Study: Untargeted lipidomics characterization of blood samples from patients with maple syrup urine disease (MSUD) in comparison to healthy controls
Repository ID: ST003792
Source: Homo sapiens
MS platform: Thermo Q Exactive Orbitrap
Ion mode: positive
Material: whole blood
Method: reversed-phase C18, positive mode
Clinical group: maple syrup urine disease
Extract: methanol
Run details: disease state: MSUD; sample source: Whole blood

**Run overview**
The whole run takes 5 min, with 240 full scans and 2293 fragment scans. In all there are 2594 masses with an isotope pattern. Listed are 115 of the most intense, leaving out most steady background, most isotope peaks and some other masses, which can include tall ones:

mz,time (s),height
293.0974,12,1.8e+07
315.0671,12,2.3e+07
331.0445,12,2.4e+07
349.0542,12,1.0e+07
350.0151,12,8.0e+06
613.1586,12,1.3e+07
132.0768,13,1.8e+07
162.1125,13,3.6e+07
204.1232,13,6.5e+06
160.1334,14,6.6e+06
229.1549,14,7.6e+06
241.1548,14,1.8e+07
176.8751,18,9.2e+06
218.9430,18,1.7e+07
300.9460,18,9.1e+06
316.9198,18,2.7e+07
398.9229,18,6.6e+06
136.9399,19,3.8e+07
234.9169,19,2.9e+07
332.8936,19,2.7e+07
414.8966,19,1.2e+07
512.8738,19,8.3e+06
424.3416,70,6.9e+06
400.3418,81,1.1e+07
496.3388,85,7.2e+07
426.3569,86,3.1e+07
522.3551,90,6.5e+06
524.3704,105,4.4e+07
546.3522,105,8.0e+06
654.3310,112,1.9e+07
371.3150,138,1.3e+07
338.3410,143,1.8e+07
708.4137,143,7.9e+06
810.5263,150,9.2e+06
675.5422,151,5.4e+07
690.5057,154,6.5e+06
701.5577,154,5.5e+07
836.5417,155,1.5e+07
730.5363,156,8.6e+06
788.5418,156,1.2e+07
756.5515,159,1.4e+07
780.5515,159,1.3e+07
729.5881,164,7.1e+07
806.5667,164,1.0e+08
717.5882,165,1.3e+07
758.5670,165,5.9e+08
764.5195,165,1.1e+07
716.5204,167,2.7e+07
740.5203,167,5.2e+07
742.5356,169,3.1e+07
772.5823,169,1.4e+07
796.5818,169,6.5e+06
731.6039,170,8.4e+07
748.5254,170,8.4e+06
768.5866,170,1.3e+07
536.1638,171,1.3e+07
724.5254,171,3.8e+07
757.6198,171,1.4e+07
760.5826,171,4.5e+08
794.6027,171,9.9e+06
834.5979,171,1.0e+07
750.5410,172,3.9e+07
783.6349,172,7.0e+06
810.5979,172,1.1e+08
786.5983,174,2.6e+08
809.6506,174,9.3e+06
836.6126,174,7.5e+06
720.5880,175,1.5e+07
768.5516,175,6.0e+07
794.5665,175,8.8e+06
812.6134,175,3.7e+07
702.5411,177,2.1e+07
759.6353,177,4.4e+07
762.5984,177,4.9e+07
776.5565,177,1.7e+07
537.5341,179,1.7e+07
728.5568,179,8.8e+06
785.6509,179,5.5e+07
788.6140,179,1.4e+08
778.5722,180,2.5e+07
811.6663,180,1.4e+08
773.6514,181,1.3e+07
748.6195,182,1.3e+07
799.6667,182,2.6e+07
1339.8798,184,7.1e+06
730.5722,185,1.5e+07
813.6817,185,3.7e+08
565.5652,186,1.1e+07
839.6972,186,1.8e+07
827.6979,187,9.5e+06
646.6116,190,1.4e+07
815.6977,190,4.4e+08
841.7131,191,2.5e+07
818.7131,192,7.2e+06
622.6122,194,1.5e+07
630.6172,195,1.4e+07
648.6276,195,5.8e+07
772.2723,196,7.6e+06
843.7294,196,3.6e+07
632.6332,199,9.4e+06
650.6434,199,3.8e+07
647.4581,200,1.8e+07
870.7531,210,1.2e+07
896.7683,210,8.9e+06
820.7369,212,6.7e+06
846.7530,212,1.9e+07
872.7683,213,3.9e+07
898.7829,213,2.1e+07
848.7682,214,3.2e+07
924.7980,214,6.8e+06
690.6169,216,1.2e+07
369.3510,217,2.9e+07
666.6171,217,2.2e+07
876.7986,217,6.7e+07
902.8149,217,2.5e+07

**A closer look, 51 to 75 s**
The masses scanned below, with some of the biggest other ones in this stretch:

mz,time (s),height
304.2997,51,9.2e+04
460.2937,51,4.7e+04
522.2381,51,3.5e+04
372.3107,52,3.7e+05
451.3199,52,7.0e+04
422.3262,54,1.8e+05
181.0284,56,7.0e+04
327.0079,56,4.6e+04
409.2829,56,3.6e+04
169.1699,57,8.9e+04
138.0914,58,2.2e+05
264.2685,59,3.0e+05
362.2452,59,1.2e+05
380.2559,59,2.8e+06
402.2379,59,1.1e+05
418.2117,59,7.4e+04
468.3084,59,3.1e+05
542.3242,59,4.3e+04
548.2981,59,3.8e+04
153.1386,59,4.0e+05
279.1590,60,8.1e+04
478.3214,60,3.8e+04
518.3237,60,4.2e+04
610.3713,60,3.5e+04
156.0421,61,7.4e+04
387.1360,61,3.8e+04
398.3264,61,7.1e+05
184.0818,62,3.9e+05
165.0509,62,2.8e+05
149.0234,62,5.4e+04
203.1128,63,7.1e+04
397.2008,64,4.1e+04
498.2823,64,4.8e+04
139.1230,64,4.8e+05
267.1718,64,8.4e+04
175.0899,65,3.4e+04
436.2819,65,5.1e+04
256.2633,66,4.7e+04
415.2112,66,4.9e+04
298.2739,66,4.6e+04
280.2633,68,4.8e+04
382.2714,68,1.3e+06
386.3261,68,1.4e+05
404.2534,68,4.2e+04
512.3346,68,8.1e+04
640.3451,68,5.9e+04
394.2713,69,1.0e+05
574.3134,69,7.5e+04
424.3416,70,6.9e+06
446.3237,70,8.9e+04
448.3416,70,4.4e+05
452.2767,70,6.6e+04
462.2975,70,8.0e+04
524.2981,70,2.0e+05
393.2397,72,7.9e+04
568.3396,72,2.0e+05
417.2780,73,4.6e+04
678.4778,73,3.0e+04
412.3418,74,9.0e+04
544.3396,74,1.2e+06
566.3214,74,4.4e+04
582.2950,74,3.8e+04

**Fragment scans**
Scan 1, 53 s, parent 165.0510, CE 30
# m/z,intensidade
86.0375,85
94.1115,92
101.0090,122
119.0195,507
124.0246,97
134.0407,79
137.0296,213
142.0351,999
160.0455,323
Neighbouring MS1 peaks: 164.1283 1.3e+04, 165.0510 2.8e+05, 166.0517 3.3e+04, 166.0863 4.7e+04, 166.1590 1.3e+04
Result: Probably not a sample metabolite as such: magnesium adduct ion, MgC6H9N2O2+.

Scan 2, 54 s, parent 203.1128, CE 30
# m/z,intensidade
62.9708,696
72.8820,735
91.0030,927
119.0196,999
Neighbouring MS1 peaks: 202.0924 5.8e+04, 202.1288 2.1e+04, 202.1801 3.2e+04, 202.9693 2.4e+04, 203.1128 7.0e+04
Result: Probably not a sample metabolite as such: magnesium adduct ion, MgC8H19O4+. A better scan would help confirm this. The spectrum may be mixed.

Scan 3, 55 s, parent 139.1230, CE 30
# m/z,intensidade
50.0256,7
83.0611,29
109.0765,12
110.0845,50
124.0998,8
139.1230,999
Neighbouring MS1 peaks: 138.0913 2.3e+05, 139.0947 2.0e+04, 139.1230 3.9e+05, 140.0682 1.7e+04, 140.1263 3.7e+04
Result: Likely formula C8H14N2 ([M+H]+, ion C8H15N2+).
Peak formulas, by exact mass:
83.0611 = C4H7N2+
109.0765 = C6H9N2+
139.1230 = precursor

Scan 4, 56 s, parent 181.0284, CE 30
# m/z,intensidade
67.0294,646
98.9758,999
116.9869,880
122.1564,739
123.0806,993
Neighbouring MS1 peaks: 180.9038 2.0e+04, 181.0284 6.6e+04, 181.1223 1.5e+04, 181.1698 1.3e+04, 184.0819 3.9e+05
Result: Likely inorganic or metal-containing ion. A better scan would help confirm this. The spectrum may be mixed.

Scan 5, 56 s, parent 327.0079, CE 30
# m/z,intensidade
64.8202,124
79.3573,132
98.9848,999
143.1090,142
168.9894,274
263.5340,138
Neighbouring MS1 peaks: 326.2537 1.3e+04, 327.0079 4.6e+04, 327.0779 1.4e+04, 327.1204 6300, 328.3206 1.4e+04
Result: Best ion formula, uncertain: C9H19Cl3O4P+.

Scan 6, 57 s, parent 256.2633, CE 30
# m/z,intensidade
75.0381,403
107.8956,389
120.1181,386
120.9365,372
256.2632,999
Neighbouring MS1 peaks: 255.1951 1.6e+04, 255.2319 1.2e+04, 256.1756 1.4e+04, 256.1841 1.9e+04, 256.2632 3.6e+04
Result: Best ion formula, uncertain: C16H34NO+. The spectrum may be mixed.

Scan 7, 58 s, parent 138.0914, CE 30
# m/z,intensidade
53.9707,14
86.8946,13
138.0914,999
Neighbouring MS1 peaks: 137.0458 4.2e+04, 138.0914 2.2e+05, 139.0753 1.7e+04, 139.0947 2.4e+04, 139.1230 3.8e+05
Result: Best ion formula, uncertain: C8H12NO+. A better scan would help confirm this.

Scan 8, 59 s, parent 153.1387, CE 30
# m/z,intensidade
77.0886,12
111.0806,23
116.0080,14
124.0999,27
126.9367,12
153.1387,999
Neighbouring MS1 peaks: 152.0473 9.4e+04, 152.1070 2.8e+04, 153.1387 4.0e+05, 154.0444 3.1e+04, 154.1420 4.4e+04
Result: Best ion formula, uncertain: C9H17N2+.

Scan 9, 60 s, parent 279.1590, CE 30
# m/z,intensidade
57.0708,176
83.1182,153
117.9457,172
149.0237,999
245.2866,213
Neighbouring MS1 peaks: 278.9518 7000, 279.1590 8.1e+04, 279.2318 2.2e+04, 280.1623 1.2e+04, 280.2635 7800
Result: Tentatively Diisobutyl phthalate, CC(C)COC(=O)c1ccccc1C(=O)OCC(C)C or a related isomer (C16H22O4, [M+H]+). Likely class: Benzene and substituted derivatives.
Peak formulas, by exact mass:
57.0708 = C4H9+
149.0237 = C8H5O3+

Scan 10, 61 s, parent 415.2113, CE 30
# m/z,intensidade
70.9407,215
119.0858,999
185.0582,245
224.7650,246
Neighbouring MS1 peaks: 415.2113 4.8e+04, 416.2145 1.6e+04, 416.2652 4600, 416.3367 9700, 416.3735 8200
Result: Best ion formula, uncertain: C24H31O6+.
Peak formulas, by exact mass:
119.0858 = C9H11+

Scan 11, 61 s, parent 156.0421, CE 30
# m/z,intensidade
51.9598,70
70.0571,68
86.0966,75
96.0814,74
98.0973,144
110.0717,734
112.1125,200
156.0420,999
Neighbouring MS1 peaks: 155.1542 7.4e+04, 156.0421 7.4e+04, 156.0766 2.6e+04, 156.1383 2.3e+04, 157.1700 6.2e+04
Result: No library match. No formula scored well. The spectrum may be mixed.

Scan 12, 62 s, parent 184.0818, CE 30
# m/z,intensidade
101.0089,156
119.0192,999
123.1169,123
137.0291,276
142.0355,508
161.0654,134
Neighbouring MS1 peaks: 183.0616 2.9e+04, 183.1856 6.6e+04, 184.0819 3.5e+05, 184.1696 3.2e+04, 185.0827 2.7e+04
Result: Probably not a sample metabolite as such: magnesium adduct ion, MgC7H14NO3+.

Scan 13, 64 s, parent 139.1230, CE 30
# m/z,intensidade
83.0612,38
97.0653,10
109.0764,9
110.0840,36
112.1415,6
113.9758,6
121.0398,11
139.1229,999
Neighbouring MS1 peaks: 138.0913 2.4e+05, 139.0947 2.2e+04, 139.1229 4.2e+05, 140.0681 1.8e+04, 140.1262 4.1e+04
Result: Likely formula C8H14N2 ([M+H]+, ion C8H15N2+).
Peak formulas, by exact mass:
83.0612 = C4H7N2+
109.0764 = C6H9N2+
139.1229 = precursor

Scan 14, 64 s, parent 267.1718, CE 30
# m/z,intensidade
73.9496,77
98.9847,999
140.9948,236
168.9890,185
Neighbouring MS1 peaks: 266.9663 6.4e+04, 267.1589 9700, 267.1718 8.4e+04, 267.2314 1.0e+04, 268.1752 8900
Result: Tentatively Tributyl phosphate, CCCCOP(=O)(OCCCC)OCCCC or a related isomer (C12H27O4P, [M+H]+). Likely class: Organic phosphoric acids and derivatives. The spectrum may be mixed.
Candidates for C12H27O4P [M+H]+, with the chance of each:
Tributyl phosphate, CCCCOP(=O)(OCCCC)OCCCC, p=0.32
Triisobutyl phosphate, CC(C)COP(=O)(OCC(C)C)OCC(C)C, p=0.04
something else, p=0.64
Peak formulas, by exact mass:
98.9847 = H4O4P+

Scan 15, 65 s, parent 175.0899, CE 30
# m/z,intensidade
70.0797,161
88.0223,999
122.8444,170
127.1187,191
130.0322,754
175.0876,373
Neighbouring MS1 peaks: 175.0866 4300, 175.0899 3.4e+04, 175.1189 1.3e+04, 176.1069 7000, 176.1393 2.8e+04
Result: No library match. Candidate ion formulas, none certain: C7H15N2OS+ 0.12. Losses from the precursor: C2H7N to 130.0322. The spectrum may be mixed.

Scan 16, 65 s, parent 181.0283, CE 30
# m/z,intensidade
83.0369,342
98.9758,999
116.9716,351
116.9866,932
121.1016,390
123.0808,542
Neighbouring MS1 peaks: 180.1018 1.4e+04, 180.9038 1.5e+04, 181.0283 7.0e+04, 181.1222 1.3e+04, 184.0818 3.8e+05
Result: Likely inorganic or metal-containing ion. The spectrum may be mixed.

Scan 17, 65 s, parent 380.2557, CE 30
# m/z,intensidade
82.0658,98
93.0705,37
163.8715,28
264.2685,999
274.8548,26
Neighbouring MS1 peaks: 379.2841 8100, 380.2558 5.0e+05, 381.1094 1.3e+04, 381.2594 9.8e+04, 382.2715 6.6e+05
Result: Ion formula C18H39NO5P+; adduct and structure open.

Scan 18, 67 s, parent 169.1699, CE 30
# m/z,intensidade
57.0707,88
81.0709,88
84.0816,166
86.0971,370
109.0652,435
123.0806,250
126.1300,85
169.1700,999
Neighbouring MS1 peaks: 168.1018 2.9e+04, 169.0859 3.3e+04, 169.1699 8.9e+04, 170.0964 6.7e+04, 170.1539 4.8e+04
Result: Likely formula C10H20N2 ([M+H]+, ion C10H21N2+).

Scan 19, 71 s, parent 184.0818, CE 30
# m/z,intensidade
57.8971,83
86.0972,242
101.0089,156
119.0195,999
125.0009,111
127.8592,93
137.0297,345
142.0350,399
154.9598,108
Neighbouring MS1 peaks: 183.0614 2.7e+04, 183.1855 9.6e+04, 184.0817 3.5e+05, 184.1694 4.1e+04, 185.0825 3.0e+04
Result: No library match. No formula scored well. Losses from the precursor: C3H6 to 142.0350.

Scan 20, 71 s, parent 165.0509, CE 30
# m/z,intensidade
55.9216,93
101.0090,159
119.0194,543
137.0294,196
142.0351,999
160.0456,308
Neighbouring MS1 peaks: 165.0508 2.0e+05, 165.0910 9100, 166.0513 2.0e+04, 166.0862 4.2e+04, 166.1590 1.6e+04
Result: Probably not a sample metabolite as such: magnesium adduct ion, MgC6H9N2O2+.

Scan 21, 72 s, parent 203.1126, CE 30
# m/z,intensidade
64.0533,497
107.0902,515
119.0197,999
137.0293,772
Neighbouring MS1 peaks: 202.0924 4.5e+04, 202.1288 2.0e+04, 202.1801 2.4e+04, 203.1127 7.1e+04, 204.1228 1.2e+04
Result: Probably not a sample metabolite as such: magnesium adduct ion, MgC8H19O4+. A better scan would help confirm this.

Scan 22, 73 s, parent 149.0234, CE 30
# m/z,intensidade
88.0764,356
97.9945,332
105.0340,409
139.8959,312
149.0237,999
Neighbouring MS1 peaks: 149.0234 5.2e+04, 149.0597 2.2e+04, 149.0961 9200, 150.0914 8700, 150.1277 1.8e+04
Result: Best ion formula, uncertain: C8H5O3+. Possibly formed in the source.

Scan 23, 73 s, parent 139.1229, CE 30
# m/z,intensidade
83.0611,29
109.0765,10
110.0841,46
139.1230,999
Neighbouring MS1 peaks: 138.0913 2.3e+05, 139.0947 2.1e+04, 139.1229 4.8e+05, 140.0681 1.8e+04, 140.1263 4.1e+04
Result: Likely formula C8H14N2 ([M+H]+, ion C8H15N2+).
Peak formulas, by exact mass:
83.0611 = C4H7N2+
109.0765 = C6H9N2+
139.1230 = precursor

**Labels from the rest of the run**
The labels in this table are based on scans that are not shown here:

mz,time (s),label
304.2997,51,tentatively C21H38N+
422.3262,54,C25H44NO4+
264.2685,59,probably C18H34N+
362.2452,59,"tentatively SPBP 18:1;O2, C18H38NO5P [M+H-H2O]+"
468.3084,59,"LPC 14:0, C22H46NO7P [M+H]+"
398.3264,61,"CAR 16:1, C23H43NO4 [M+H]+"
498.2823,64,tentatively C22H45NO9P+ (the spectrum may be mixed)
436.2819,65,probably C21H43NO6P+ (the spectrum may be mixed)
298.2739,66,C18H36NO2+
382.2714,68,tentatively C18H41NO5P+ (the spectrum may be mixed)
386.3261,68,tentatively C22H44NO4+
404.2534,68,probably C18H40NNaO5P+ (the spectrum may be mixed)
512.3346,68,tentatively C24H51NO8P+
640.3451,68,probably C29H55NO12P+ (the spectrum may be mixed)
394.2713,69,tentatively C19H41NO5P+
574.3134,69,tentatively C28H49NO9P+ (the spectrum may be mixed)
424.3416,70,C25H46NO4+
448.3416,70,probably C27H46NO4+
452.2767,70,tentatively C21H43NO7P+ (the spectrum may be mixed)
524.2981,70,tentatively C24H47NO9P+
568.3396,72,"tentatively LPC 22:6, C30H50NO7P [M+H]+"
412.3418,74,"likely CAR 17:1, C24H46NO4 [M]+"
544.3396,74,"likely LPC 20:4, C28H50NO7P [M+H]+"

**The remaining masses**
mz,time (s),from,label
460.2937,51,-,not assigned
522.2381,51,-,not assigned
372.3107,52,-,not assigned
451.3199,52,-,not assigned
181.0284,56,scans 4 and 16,probably an inorganic or metal-containing ion
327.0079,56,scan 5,tentatively C9H19Cl3O4P+
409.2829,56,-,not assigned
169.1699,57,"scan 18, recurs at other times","probably C10H20N2 [M+H]+ (perhaps background, or a peak's tail)"
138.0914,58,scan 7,tentatively C8H12NO+
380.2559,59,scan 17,"probably C18H39NO5P+, which with 402.2379 and 418.2117 fits [M+H]+ of C18H38NO5P"
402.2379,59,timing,probably [M+Na]+ of the molecule that gives 380.2559 (C18H38NO5P)
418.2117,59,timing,probably [M+K]+ of the molecule that gives 380.2559 (C18H38NO5P)
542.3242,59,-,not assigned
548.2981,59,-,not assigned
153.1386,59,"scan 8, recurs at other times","tentatively C9H17N2+ (perhaps background, or a peak's tail)"
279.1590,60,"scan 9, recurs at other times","tentatively Diisobutyl phthalate or an isomer, C16H22O4 [M+H]+, usually a lab contaminant (perhaps background, or a peak's tail)"
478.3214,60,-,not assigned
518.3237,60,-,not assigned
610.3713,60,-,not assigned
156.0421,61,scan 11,not assigned
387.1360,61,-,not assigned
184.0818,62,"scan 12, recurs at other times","probably a magnesium adduct ion (perhaps background, or a peak's tail)"
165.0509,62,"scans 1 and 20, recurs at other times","probably a magnesium adduct ion (perhaps background, or a peak's tail)"
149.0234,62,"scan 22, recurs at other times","tentatively C8H5O3+ (perhaps background, or a peak's tail)"
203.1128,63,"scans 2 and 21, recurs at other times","probably a magnesium adduct ion (perhaps background, or a peak's tail)"
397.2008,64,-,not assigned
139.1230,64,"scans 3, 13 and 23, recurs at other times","probably C8H14N2 [M+H]+ (perhaps background, or a peak's tail)"
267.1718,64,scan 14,"tentatively Tributyl phosphate or an isomer, C12H27O4P [M+H]+ (the spectrum may be mixed), usually a lab contaminant"
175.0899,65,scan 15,not assigned
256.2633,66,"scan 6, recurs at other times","tentatively C16H34NO+ (the spectrum may be mixed) (perhaps background, or a peak's tail)"
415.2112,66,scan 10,tentatively C24H31O6+
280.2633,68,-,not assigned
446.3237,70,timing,probably [M+Na]+ of the molecule that gives 424.3416 (C25H45NO4)
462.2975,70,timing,probably [M+K]+ of the molecule that gives 424.3416 (C25H45NO4)
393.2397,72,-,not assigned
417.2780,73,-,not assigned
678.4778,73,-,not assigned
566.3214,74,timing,probably [M+Na]+ of the molecule that gives 544.3396 (likely LPC 20:4)
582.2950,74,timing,probably [M+K]+ of the molecule that gives 544.3396 (likely LPC 20:4)

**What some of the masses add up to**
- At 59 s, 3 masses probably come from one molecule, C18H38NO5P: 380.2559 [M+H]+, 402.2379 [M+Na]+ and 418.2117 [M+K]+.
- At 70 s, 3 masses probably come from one molecule, C25H45NO4: 424.3416 [M+H]+, 446.3237 [M+Na]+ and 462.2975 [M+K]+.
- At 74 s, 3 masses probably come from one molecule, likely LPC 20:4 (C28H50NO7P): 544.3396 [M+H]+, 566.3214 [M+Na]+ and 582.2950 [M+K]+.